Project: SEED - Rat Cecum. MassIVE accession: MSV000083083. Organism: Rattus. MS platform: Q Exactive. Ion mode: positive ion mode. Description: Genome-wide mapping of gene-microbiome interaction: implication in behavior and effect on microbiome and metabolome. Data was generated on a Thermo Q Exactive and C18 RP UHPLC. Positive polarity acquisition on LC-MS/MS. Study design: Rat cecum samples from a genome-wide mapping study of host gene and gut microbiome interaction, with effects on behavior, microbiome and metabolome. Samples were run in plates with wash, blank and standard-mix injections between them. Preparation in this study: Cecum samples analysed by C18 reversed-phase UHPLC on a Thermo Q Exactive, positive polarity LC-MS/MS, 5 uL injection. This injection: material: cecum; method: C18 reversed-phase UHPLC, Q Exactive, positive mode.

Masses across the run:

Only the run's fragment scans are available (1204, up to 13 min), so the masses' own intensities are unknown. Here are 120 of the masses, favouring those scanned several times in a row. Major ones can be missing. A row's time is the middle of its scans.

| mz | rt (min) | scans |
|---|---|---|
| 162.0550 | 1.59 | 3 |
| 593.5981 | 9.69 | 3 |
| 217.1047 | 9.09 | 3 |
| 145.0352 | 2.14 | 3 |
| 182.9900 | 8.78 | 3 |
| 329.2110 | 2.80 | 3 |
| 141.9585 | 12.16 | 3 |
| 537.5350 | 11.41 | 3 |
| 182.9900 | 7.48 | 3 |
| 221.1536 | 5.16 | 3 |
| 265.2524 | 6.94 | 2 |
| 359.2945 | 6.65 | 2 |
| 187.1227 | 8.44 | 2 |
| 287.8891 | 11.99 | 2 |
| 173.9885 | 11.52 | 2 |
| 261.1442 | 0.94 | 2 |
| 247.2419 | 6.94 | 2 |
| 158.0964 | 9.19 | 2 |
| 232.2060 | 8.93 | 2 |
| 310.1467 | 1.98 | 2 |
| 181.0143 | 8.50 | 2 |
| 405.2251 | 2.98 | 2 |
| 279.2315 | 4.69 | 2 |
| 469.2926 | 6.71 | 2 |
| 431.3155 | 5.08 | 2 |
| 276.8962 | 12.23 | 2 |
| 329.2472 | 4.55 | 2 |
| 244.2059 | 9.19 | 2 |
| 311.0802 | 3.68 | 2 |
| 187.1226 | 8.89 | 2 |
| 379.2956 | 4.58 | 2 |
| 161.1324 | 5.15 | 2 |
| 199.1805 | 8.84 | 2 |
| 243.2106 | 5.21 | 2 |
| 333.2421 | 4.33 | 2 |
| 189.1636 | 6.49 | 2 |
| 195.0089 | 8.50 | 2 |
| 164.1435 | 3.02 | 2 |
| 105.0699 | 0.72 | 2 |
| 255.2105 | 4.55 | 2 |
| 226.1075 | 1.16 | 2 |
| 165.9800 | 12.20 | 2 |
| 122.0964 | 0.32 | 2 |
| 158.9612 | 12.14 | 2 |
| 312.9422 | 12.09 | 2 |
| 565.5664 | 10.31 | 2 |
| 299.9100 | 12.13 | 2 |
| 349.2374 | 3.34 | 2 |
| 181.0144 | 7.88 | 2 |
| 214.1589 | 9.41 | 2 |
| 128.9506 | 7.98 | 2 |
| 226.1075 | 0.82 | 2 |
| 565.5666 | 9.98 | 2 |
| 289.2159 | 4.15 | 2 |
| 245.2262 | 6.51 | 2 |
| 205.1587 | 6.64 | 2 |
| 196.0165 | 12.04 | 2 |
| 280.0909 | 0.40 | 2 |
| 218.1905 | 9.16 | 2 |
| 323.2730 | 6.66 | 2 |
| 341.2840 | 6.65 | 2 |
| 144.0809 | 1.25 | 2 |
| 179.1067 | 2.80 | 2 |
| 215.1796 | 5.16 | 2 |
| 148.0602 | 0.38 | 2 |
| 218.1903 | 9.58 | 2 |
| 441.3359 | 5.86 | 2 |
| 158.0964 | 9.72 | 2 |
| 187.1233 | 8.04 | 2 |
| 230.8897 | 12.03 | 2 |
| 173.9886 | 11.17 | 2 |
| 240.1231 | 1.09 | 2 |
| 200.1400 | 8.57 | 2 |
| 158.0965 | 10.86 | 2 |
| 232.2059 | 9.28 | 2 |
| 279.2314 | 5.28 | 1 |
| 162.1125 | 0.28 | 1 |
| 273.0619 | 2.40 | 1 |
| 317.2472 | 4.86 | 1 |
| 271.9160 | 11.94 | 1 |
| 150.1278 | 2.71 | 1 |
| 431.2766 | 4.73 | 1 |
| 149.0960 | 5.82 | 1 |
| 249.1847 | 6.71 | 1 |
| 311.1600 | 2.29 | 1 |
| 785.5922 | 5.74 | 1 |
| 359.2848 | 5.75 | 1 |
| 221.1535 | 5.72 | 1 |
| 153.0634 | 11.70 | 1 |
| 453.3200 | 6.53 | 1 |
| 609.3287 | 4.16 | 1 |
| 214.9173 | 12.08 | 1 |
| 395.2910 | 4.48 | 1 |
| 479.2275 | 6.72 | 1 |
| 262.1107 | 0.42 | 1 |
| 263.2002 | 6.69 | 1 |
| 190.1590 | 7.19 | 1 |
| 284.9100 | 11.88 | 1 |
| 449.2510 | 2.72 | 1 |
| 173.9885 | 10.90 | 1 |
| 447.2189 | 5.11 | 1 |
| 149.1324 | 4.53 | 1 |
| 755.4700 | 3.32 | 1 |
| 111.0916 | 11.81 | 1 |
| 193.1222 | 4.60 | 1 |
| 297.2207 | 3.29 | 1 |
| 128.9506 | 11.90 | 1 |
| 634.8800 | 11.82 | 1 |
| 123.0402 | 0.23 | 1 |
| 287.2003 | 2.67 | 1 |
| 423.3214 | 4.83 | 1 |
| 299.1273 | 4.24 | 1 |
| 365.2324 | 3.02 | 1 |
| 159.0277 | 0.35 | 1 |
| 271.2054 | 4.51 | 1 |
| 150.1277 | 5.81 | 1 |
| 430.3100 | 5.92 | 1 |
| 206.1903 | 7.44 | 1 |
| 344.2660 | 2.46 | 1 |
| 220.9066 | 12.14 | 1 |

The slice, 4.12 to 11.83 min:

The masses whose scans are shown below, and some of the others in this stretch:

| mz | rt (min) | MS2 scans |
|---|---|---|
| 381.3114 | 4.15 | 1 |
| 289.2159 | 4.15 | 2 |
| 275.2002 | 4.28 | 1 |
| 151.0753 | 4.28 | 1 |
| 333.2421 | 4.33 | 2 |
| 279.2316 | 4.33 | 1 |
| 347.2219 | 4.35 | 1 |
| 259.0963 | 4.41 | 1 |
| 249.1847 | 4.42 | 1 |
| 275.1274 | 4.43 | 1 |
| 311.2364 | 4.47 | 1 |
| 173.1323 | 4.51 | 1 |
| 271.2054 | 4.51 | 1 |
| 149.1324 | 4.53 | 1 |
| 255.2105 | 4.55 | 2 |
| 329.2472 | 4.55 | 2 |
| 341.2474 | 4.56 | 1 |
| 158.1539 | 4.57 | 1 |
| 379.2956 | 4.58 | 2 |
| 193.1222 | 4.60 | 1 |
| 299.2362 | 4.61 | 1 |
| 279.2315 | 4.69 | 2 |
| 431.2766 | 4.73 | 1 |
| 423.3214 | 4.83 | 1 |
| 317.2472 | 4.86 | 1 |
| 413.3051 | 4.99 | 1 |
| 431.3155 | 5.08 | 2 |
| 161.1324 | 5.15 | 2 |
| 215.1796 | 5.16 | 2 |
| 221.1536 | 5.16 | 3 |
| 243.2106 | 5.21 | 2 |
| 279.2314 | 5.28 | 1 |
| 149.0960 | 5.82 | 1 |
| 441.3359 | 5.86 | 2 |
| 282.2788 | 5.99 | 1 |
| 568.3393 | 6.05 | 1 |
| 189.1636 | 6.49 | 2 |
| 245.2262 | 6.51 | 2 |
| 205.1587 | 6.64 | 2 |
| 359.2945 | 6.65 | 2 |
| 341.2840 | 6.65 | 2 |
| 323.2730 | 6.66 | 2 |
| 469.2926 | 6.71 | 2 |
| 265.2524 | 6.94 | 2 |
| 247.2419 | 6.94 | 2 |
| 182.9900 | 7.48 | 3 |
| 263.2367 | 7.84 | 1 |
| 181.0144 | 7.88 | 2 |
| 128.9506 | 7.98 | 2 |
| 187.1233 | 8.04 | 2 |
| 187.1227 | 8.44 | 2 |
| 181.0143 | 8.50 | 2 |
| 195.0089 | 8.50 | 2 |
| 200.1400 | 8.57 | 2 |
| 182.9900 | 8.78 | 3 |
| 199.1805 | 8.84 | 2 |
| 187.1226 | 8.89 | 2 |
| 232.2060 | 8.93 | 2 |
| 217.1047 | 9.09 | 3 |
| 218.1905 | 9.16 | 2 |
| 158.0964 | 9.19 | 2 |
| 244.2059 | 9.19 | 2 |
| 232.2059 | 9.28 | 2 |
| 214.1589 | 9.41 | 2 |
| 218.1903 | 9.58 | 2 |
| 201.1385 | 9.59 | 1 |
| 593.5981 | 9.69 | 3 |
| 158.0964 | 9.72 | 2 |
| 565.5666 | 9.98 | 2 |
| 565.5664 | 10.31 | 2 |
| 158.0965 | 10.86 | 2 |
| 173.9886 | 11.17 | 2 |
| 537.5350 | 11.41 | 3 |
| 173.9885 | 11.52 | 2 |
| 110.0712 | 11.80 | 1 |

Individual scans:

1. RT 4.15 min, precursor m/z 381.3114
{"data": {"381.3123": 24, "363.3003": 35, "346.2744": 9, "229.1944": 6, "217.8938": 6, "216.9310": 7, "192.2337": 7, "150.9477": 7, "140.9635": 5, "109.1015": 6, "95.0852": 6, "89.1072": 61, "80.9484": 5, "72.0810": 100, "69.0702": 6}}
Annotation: Ion C22H41N2O3+, likely [M+H]+ of C22H40N2O3; structure open. Estimated probability 0.78.
Ranked candidates for C22H40N2O3 [M+H]+: CCCCCC(O)C=CC1CCC(=O)C1CCCCC(=O)NCCCCN (in silico) (11%) | other (89%)
Fragment ions: 69.0702: C5H9+ | 72.0810: C4H10N+ | 89.1072: C4H13N2+ | 95.0852: C7H11+ | 109.1015: C8H13+ | 346.2744: C22H36NO2+ loss of H2O + NH3 | 363.3003: C22H39N2O2+ loss of H2O | 381.3123: C22H41N2O3+ (precursor)

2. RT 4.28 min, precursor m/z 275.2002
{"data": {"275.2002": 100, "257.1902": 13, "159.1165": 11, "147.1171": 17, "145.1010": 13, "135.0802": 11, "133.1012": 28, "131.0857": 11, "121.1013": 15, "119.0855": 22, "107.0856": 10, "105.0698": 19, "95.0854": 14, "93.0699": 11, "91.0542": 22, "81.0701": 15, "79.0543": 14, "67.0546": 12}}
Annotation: Ion formula C18H27O2+; adduct and structure open. Estimated probability 1.00. Class: Fatty Acyls.
Fragment ions: 67.0546: C5H7+ | 79.0543: C6H7+ | 81.0701: C6H9+ | 91.0542: C7H7+ | 93.0699: C7H9+ | 95.0854: C7H11+ | 105.0698: C8H9+ | 107.0856: C8H11+ | 119.0855: C9H11+ | 121.1013: C9H13+ | 131.0857: C10H11+ | 133.1012: C10H13+ | 135.0802: C9H11O+ | 145.1010: C11H13+ | 147.1171: C11H15+ | 159.1165: C12H15+ | 257.1902: C18H25O+ loss of H2O | 275.2002: C18H27O2+ (precursor)

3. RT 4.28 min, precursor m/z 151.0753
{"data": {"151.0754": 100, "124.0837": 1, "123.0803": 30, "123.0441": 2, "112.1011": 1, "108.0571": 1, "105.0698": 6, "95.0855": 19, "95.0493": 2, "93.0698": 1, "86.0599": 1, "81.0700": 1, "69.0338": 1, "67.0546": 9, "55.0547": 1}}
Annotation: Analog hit: 4-Methylcatechol | Cc1ccc(O)c(O)c1 | [M+H]+ | delta +26.0157 | +C2H2. 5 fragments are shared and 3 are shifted. Ion C9H11O2+, neutral C9H10O2. Most simply C2H2 more (two carbons and a double bond), position undetermined. The scaffold is a hypothesis.
Fragment ions: 55.0547: C4H7+ loss of C5H4O2 | 67.0546: C5H7+ loss of C4H4O2 | 69.0338: C4H5O+ loss of C5H6O | 81.0700: C6H9+ loss of C3H2O2 | 93.0698: C7H9+ loss of C2H2O2 | 95.0493: C6H7O+ loss of C3H4O | 95.0855: C7H11+ loss of C2O2 | 105.0698: C8H9+ loss of CH2O2 | 123.0803: C8H11O+ loss of CO | 151.0754: C9H11O2+ (precursor)

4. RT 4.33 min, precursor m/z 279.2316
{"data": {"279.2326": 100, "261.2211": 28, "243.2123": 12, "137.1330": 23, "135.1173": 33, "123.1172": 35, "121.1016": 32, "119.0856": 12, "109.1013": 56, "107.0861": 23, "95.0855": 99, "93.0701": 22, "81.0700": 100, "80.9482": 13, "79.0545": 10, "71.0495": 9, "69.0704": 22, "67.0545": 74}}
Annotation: Ion formula C18H31O2+; adduct and structure open. Estimated probability 1.00.
Fragment ions: 67.0545: C5H7+ | 69.0704: C5H9+ | 71.0495: C4H7O+ | 79.0545: C6H7+ | 81.0700: C6H9+ | 93.0701: C7H9+ | 95.0855: C7H11+ | 107.0861: C8H11+ | 109.1013: C8H13+ | 119.0856: C9H11+ | 121.1016: C9H13+ | 123.1172: C9H15+ | 135.1173: C10H15+ | 137.1330: C10H17+ | 261.2211: C18H29O+ loss of H2O | 279.2326: C18H31O2+ (precursor)

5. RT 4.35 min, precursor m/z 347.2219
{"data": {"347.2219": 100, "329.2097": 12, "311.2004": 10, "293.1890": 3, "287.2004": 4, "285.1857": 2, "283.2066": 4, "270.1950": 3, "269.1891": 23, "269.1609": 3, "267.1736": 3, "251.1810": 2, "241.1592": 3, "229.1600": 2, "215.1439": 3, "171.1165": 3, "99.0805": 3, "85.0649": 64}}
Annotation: Ion C21H31O4+, likely [M+H]+ of C21H30O4; structure open. Estimated probability 0.97. Class: Steroids and steroid derivatives.
Ranked candidates for C21H30O4 [M+H]+: CC(=O)C1CCC2C3=CC(=O)C4CC(O)CCC4(C)C3C(O)CC12C (11%) | CC(=O)C1CCC2C3=CC(=O)C4CC(O)C(O)CC4(C)C3CCC12C (6%) | CC(=O)C1CCC2C3C(=O)C=C4CC(O)CCC4(C)C3C(O)CC12C (5%) | CC(=O)C1CCC2C3CC(O)C4=CC(=O)CC(O)C4(C)C3CCC12C (4%) | other (74%)
Fragment ions: 85.0649: C5H9O+ | 99.0805: C6H11O+ | 171.1165: C13H15+ | 215.1439: C15H19O+ | 241.1592: C17H21O+ | 267.1736: C19H23O+ | 269.1891: C19H25O+ loss of C2H6O3 | 283.2066: C20H27O+ loss of CH2O2 + H2O | 287.2004: C19H27O2+ loss of C2H4O2 | 293.1890: C21H25O+ loss of 3 H2O | 311.2004: C21H27O2+ loss of 2 H2O | 347.2219: C21H31O4+ (precursor)

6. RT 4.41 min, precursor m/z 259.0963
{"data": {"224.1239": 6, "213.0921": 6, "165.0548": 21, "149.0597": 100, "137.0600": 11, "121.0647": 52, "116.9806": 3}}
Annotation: C15H14O4, seen as [M+H]+; assigned to O-Desmethylangolensin, CC(C(=O)c1ccc(O)cc1O)c1ccc(O)cc1. Estimated probability 0.96.
Ranked candidates for C15H14O4 [M+H]+: O-Desmethylangolensin, CC(C(=O)c1ccc(O)cc1O)c1ccc(O)cc1 (96%) | other (4%)
Fragment ions: 121.0647: C8H9O+ (*C(C)c1ccc(O)cc1) | 137.0600: C8H9O2+ | 149.0597: C9H9O2+ (*C(=O)C(C)c1ccc(O)cc1) | 165.0548: C9H9O3+ (*C(C)C(=O)c1ccc(O)cc1O)

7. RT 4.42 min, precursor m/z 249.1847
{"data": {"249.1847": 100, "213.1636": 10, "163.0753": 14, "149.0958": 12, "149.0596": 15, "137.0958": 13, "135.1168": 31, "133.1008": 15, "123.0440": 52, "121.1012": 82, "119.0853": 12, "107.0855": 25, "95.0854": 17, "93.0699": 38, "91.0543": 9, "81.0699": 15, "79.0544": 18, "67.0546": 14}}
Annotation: Ion formula C16H25O2+; adduct and structure open. Estimated probability 1.00.
Fragment ions: 67.0546: C5H7+ | 79.0544: C6H7+ | 81.0699: C6H9+ | 91.0543: C7H7+ | 93.0699: C7H9+ | 95.0854: C7H11+ | 107.0855: C8H11+ | 119.0853: C9H11+ | 121.1012: C9H13+ | 123.0440: C7H7O2+ | 133.1008: C10H13+ | 135.1168: C10H15+ | 137.0958: C9H13O+ | 149.0596: C9H9O2+ | 149.0958: C10H13O+ | 163.0753: C10H11O2+ loss of C6H14 | 213.1636: C16H21+ loss of 2 H2O | 249.1847: C16H25O2+ (precursor)

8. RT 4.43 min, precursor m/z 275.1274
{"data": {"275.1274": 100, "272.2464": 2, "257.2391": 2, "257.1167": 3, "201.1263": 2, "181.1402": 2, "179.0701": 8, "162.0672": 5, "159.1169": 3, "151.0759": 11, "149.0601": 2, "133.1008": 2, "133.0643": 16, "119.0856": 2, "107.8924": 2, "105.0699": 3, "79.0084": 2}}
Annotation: Ion formula C16H19O4+; adduct and structure open. Estimated probability 0.99.
Fragment ions: 105.0699: C8H9+ | 119.0856: C9H11+ | 133.0643: C9H9O+ | 133.1008: C10H13+ | 149.0601: C9H9O2+ | 151.0759: C9H11O2+ | 159.1169: C12H15+ | 162.0672: C10H10O2+• | 179.0701: C10H11O3+ loss of C6H8O | 257.1167: C16H17O3+ loss of H2O | 275.1274: C16H19O4+ (precursor)

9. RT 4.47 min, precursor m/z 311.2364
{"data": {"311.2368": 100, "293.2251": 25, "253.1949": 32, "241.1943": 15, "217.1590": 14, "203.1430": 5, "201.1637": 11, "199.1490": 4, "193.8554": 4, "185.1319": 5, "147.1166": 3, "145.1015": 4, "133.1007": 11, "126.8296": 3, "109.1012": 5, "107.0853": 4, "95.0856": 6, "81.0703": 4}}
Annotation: Ion formula C22H31O+; adduct and structure open. Estimated probability 0.99.
Fragment ions: 81.0703: C6H9+ | 95.0856: C7H11+ | 107.0853: C8H11+ | 109.1012: C8H13+ | 133.1007: C10H13+ | 145.1015: C11H13+ | 147.1166: C11H15+ | 185.1319: C14H17+ | 199.1490: C15H19+ | 201.1637: C15H21+ | 203.1430: C14H19O+ | 217.1590: C15H21O+ loss of C7H10 | 241.1943: C18H25+ loss of C4H6O | 253.1949: C19H25+ loss of C3H6O | 311.2368: C22H31O+ (precursor)

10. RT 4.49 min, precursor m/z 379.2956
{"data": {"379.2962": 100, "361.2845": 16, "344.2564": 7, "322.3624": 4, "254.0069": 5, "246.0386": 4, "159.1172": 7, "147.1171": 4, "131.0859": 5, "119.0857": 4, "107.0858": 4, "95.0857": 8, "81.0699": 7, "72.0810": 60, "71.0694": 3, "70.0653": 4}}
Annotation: Ion formula C22H39N2O3+; adduct and structure open. Estimated probability 0.99.
Fragment ions: 70.0653: C4H8N+ | 72.0810: C4H10N+ | 81.0699: C6H9+ | 95.0857: C7H11+ | 107.0858: C8H11+ | 119.0857: C9H11+ | 131.0859: C10H11+ | 147.1171: C11H15+ | 159.1172: C12H15+ | 361.2845: C22H37N2O2+ loss of H2O | 379.2962: C22H39N2O3+ (precursor)

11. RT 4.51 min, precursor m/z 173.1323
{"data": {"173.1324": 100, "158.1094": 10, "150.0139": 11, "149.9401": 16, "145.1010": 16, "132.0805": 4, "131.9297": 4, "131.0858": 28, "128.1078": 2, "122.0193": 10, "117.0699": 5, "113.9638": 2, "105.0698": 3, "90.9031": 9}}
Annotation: Ion formula C13H17+; adduct and structure open. Estimated probability 1.00.
Ranked candidates: 1,4,4-trimethyl-2,3-dihydronaphthalen-1-ol, CC1(C)CCC(C)(O)c2ccccc21 as [M+H-H2O]+ (18%) | 1,1,6-Trimethyl-1,2-dihydronaphthalene, Cc1ccc2c(c1)C=CCC2(C)C as [M+H]+ (6%) | 2-(5,6,7,8-tetrahydronaphthalen-2-yl)propan-2-ol, CC(C)(O)c1ccc2c(c1)CCCC2 as [M+H-H2O]+ (5%) | other (71%)
Fragment ions: 105.0698: C8H9+ loss of C5H8 | 117.0699: C9H9+ loss of C4H8 | 131.0858: C10H11+ loss of C3H6 | 145.1010: C11H13+ loss of C2H4 | 158.1094: C12H14+• | 173.1324: C13H17+ (precursor)

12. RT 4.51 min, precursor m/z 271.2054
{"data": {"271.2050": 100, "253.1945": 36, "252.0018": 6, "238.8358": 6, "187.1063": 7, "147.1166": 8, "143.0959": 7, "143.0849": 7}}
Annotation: Ion formula C19H27O+; adduct and structure open. Estimated probability 0.96.
Ranked candidates for C19H26O [M+H]+: Androsta-3,5-dien-17-one, CC12CCC3C(CC=C4C=CCCC43C)C1CCC2=O (11%) | 2-adamantyl-(3,4-dimethylphenyl)methanol, Cc1ccc(C(O)C2C3CC4CC(C3)CC2C4)cc1C (3%) | other (86%)
Fragment ions: 143.0849: C11H11+ | 147.1166: C11H15+ | 253.1945: C19H25+ loss of H2O | 271.2050: C19H27O+ (precursor)

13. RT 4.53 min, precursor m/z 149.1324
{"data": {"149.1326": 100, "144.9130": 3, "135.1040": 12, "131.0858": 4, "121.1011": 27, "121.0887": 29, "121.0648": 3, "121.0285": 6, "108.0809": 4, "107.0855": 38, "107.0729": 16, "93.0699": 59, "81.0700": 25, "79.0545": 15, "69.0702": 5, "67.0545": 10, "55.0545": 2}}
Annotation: Ion formula C11H17+; adduct and structure open. Estimated probability 1.00.
Ranked candidates for C11H18O [M+H-H2O]+: 2-(4-methylcyclohex-3-en-1-yl)but-3-en-2-ol, C=CC(C)(O)C1CC=C(C)CC1 (17%) | Nopol, CC1(C)C2CC=C(CCO)C1C2 (17%) | 2,5,5-trimethyl-6-methylidenebicyclo[2.2.1]heptan-2-ol, C=C1C2CC(CC2(C)O)C1(C)C (14%) | other (52%)
Fragment ions: 67.0545: C5H7+ loss of C6H10 | 69.0702: C5H9+ loss of C6H8 | 79.0545: C6H7+ loss of C5H10 | 81.0700: C6H9+ loss of C5H8 | 93.0699: C7H9+ loss of C4H8 | 107.0855: C8H11+ loss of C3H6 | 121.1011: C9H13+ loss of C2H4 | 149.1326: C11H17+ (precursor)

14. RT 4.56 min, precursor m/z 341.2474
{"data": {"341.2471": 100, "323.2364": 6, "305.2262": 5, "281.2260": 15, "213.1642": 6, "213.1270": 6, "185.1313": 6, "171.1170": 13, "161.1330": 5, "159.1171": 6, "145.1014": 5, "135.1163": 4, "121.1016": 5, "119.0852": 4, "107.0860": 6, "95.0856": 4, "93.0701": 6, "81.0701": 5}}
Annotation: Ion formula C23H33O2+; adduct and structure open. Estimated probability 1.00. Class: Steroids and steroid derivatives.
Fragment ions: 81.0701: C6H9+ | 93.0701: C7H9+ | 95.0856: C7H11+ | 107.0860: C8H11+ | 119.0852: C9H11+ | 121.1016: C9H13+ | 135.1163: C10H15+ | 145.1014: C11H13+ | 159.1171: C12H15+ | 161.1330: C12H17+ | 171.1170: C13H15+ | 213.1270: C15H17O+ | 213.1642: C16H21+ | 281.2260: C21H29+ loss of C2H4O2 | 305.2262: C23H29+ loss of 2 H2O | 323.2364: C23H31O+ loss of H2O | 341.2471: C23H33O2+ (precursor)

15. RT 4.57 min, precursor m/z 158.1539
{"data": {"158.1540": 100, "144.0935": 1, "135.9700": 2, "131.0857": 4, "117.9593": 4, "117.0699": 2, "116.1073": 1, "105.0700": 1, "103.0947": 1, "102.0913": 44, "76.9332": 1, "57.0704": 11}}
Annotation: Ion C9H20NO+, likely [M+H]+ of C9H19NO; structure open. Estimated probability 0.97.
Fragment ions: 57.0704: C4H9+ | 102.0913: C5H12NO+ loss of C4H8 | 158.1540: C9H20NO+ (precursor)

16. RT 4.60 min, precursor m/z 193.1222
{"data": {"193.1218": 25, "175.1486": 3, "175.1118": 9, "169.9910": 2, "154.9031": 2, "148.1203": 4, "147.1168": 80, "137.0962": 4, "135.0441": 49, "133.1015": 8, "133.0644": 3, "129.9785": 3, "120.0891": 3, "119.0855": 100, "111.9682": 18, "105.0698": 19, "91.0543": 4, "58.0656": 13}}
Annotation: Ion formula C12H17O2+; adduct and structure open. Estimated probability 1.00.
Fragment ions: 91.0543: C7H7+ | 105.0698: C8H9+ loss of C4H8O2 | 119.0855: C9H11+ loss of C3H6O2 | 133.1015: C10H13+ loss of C2H4O2 | 135.0441: C8H7O2+ loss of C4H10 | 147.1168: C11H15+ loss of CH2O2 | 175.1118: C12H15O+ loss of H2O | 193.1218: C12H17O2+ (precursor)

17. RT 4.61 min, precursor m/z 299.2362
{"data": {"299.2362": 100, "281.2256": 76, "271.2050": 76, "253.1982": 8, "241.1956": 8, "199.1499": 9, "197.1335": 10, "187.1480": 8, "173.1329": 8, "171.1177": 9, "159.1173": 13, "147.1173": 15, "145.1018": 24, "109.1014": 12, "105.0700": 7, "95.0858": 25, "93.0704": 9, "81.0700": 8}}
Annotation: Ion formula C21H31O+; adduct and structure open. Estimated probability 1.00.
Ranked candidates: 5beta-pregnan-3,20-dione, CC(=O)C1CCC2C3CCC4CC(=O)CCC4(C)C3CCC12C as [M+H-H2O]+ (36%) | CC1=CCC2=C3CCC4CC(=O)CCC4(C)C3CCC2(C)C1 as [M+H]+ (4%) | C=C=C1CCC2C3CC=C4CC(O)CCC4(C)C3CCC12C as [M+H]+ (4%) | other (56%)
Fragment ions: 81.0700: C6H9+ | 93.0704: C7H9+ | 95.0858: C7H11+ | 105.0700: C8H9+ | 109.1014: C8H13+ | 145.1018: C11H13+ | 147.1173: C11H15+ | 159.1173: C12H15+ | 171.1177: C13H15+ | 173.1329: C13H17+ | 187.1480: C14H19+ | 241.1956: C18H25+ loss of C3H6O | 271.2050: C19H27O+ loss of C2H4 | 281.2256: C21H29+ loss of H2O | 299.2362: C21H31O+ (precursor)

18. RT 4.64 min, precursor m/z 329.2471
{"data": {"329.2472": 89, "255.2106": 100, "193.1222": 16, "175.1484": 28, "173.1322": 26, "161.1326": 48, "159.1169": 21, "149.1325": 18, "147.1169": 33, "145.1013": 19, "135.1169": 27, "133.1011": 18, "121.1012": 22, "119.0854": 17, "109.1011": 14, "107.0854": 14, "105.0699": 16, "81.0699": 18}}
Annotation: Ion formula C22H33O2+; adduct and structure open. Estimated probability 1.00.
Fragment ions: 81.0699: C6H9+ | 105.0699: C8H9+ | 107.0854: C8H11+ | 109.1011: C8H13+ | 119.0854: C9H11+ | 121.1012: C9H13+ | 133.1011: C10H13+ | 135.1169: C10H15+ | 145.1013: C11H13+ | 147.1169: C11H15+ | 149.1325: C11H17+ | 159.1169: C12H15+ | 161.1326: C12H17+ | 173.1322: C13H17+ | 175.1484: C13H19+ | 193.1222: C12H17O2+ | 255.2106: C19H27+ loss of C3H6O2 | 329.2472: C22H33O2+ (precursor)

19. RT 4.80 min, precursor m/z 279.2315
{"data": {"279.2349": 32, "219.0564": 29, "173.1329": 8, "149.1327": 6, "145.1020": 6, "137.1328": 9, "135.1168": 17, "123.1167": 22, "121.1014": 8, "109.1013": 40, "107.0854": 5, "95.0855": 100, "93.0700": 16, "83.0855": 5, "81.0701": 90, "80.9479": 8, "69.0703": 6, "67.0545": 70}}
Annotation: Ion formula C18H31O2+; adduct and structure open. Estimated probability 1.00.
Fragment ions: 67.0545: C5H7+ | 69.0703: C5H9+ | 81.0701: C6H9+ | 83.0855: C6H11+ | 93.0700: C7H9+ | 95.0855: C7H11+ | 107.0854: C8H11+ | 109.1013: C8H13+ | 121.1014: C9H13+ | 123.1167: C9H15+ | 135.1168: C10H15+ | 137.1328: C10H17+ | 145.1020: C11H13+ | 149.1327: C11H17+ | 279.2349: C18H31O2+ (precursor)

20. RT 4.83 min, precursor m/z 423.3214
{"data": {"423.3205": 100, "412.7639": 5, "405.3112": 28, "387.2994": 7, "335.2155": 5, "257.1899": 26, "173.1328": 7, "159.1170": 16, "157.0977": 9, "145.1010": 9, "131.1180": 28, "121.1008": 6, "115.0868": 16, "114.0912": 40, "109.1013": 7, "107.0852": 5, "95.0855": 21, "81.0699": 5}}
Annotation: Ion C24H43N2O4+, likely [M+H]+ of C24H42N2O4; structure open. Estimated probability 0.86.
Fragment ions: 81.0699: C6H9+ | 95.0855: C7H11+ | 107.0852: C8H11+ | 109.1013: C8H13+ | 114.0912: C6H12NO+ | 115.0868: C5H11N2O+ | 121.1008: C9H13+ | 131.1180: C6H15N2O+ | 145.1010: C11H13+ | 157.0977: C7H13N2O2+ | 159.1170: C12H15+ | 173.1328: C13H17+ | 387.2994: C24H39N2O2+ loss of 2 H2O | 405.3112: C24H41N2O3+ loss of H2O | 423.3205: C24H43N2O4+ (precursor)

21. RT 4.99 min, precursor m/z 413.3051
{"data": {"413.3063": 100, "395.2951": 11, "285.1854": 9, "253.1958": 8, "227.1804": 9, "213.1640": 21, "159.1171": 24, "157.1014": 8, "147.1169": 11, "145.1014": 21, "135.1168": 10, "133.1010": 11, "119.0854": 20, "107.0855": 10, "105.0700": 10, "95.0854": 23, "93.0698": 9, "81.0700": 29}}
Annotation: Ion formula C27H41O3+; adduct and structure open. Estimated probability 1.00.
Fragment ions: 81.0700: C6H9+ | 93.0698: C7H9+ | 95.0854: C7H11+ | 105.0700: C8H9+ | 107.0855: C8H11+ | 119.0854: C9H11+ | 133.1010: C10H13+ | 135.1168: C10H15+ | 145.1014: C11H13+ | 147.1169: C11H15+ | 157.1014: C12H13+ | 159.1171: C12H15+ | 213.1640: C16H21+ | 227.1804: C17H23+ | 253.1958: C19H25+ | 285.1854: C19H25O2+ | 395.2951: C27H39O2+ loss of H2O | 413.3063: C27H41O3+ (precursor)

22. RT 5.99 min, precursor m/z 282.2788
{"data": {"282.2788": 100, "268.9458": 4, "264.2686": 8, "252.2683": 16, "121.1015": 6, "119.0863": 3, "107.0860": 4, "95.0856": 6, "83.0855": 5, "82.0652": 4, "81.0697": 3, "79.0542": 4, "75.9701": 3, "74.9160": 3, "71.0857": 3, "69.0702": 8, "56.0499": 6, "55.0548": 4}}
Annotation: Ion formula C18H36NO+; adduct and structure open. Estimated probability 1.00.
Fragment ions: 55.0548: C4H7+ | 56.0499: C3H6N+ | 69.0702: C5H9+ | 71.0857: C5H11+ | 79.0542: C6H7+ | 81.0697: C6H9+ | 82.0652: C5H8N+ | 83.0855: C6H11+ | 95.0856: C7H11+ | 107.0860: C8H11+ | 119.0863: C9H11+ | 121.1015: C9H13+ | 252.2683: C17H34N+ loss of CH2O | 264.2686: C18H34N+ loss of H2O | 282.2788: C18H36NO+ (precursor)

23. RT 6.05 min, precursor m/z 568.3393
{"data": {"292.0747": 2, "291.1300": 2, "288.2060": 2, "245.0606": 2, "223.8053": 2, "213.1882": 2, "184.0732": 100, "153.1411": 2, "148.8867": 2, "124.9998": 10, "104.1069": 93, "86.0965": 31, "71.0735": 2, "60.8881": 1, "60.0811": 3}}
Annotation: Lipid: LPC 22:6 (C30H50NO7P, [M+H]+). Double-bond position and branching are not determined.
Fragment ions: 86.0965: C5H12N+ | 104.1069: C5H14NO+ | 124.9998: C2H6O4P+ | 184.0732: C5H15NO4P+

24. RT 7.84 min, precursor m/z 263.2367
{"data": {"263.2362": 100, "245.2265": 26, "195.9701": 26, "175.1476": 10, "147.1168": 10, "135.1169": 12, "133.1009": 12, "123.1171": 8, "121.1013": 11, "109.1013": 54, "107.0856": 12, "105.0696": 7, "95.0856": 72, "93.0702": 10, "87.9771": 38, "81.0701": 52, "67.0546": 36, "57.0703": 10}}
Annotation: Ion formula C18H31O+; adduct and structure open. Estimated probability 1.00.
Ranked candidates for C18H30O [M+H]+: 2,4,6-Tri-tert-butylphenol, CC(C)(C)c1cc(C(C)(C)C)c(O)c(C(C)(C)C)c1 (23%) | tetracyclo[9.7.0.02,8.012,16]octadecan-5-ol, OC1CCC2CCC3C4CCCC4CCC3C2CC1 (11%) | CC12CCC(O)CC1CCC1C3CCCC3CCC12 (10%) | CC12CCCC1C1CCC3(O)CCCCC3C1CC2 (8%) | other (48%)
Fragment ions: 57.0703: C4H9+ | 67.0546: C5H7+ | 81.0701: C6H9+ | 93.0702: C7H9+ | 95.0856: C7H11+ | 105.0696: C8H9+ | 107.0856: C8H11+ | 109.1013: C8H13+ | 121.1013: C9H13+ | 123.1171: C9H15+ | 133.1009: C10H13+ | 135.1169: C10H15+ | 147.1168: C11H15+ | 175.1476: C13H19+ loss of C5H12O | 245.2265: C18H29+ loss of H2O | 263.2362: C18H31O+ (precursor)

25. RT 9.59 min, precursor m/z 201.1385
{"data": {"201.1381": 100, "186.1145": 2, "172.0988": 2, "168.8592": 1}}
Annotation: Ion C13H17N2+, likely [M+H]+ of C13H16N2; structure open. Estimated probability 0.91.
Fragment ions: 172.0988: C11H12N2+• | 186.1145: C12H14N2+• | 201.1381: C13H17N2+ (precursor)

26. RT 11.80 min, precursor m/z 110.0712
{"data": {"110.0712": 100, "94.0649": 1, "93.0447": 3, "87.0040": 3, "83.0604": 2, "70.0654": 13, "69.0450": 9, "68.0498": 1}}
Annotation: Ion formula C5H8N3+; adduct and structure open. Estimated probability 1.00.
Fragment ions: 68.0498: C4H6N+ loss of CH2N2 | 69.0450: C3H5N2+ loss of C2H3N | 70.0654: C4H8N+ loss of CN2 | 83.0604: C4H7N2+ loss of HCN | 93.0447: C5H5N2+ loss of NH3 | 110.0712: C5H8N3+ (precursor)

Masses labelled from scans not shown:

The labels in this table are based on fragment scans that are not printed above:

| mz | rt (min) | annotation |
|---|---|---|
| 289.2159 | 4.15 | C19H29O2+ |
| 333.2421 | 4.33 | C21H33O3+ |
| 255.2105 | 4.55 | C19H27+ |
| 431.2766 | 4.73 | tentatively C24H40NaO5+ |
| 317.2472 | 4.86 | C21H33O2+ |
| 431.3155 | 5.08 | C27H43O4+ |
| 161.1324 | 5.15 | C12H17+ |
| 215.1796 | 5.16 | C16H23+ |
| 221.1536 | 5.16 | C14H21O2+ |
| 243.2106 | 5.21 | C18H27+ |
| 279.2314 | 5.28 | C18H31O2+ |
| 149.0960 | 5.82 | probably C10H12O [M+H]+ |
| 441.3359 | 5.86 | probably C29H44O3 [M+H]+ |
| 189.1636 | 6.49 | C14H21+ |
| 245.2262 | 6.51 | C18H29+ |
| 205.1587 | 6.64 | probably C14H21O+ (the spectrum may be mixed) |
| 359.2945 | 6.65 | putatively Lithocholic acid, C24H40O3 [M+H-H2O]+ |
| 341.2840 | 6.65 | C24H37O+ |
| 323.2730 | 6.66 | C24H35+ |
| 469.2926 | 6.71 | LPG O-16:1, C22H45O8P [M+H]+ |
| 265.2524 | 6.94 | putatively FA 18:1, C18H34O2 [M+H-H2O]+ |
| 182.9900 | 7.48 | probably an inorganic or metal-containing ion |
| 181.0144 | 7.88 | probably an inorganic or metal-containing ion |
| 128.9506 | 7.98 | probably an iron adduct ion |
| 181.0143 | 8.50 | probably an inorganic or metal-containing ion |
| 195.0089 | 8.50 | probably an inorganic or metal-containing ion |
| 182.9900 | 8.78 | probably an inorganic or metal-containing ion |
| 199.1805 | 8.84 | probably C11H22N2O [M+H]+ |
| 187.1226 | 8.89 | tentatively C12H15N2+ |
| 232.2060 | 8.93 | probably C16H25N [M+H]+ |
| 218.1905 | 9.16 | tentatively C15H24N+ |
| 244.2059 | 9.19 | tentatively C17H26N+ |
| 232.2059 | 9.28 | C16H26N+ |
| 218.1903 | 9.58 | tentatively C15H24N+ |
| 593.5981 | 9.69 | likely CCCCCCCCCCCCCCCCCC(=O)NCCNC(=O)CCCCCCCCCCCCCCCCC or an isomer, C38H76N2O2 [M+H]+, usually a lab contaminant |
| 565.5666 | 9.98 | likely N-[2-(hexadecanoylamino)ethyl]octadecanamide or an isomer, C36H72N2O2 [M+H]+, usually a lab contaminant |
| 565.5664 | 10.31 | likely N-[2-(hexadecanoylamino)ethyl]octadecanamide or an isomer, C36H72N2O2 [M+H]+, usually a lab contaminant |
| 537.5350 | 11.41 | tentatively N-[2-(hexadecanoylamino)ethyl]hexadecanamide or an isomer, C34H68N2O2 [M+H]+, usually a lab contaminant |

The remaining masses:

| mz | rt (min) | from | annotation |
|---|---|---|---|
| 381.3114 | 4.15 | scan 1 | probably C22H40N2O3 [M+H]+ |
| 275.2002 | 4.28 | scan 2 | C18H27O2+ |
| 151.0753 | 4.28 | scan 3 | probably C9H10O2 [M+H]+ |
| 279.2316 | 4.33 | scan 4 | C18H31O2+ |
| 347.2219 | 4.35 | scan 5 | probably C21H30O4 [M+H]+ |
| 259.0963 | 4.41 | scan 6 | O-Desmethylangolensin, C15H14O4 [M+H]+ |
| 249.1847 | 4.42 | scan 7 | C16H25O2+ |
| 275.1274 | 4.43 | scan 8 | C16H19O4+ |
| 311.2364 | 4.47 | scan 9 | C22H31O+ |
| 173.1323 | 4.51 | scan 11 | C13H17+ |
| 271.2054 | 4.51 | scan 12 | C19H27O+ |
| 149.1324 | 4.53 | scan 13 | C11H17+ |
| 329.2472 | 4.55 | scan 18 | C22H33O2+ |
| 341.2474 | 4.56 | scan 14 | C23H33O2+ |
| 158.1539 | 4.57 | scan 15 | probably C9H19NO [M+H]+ |
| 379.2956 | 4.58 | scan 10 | C22H39N2O3+ |
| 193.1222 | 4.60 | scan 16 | C12H17O2+ |
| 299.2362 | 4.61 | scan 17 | C21H31O+ |
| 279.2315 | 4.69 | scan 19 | C18H31O2+ |
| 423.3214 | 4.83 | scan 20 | probably C24H42N2O4 [M+H]+ |
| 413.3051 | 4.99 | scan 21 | C27H41O3+ |
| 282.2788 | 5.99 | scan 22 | C18H36NO+ |
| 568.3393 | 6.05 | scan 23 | LPC 22:6, C30H50NO7P [M+H]+ |
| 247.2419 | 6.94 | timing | probably [M+H-2H2O]+ of the molecule that gives 265.2524 (putatively FA 18:1) |
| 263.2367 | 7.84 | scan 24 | C18H31O+ |
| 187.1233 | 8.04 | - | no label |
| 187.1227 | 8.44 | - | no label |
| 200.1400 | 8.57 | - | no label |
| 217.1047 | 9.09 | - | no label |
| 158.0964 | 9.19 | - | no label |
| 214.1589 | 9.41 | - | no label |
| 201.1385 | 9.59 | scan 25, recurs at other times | probably C13H16N2 [M+H]+ (perhaps background, or a peak's tail) |
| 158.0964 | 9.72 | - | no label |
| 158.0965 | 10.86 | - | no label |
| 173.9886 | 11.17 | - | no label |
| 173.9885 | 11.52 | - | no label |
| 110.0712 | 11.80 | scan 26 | C5H8N3+ |

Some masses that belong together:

- At 6.94 min, 2 masses probably come from one molecule, putatively FA 18:1 (C18H34O2): 265.2524 [M+H-H2O]+ and 247.2419 [M+H-2H2O]+.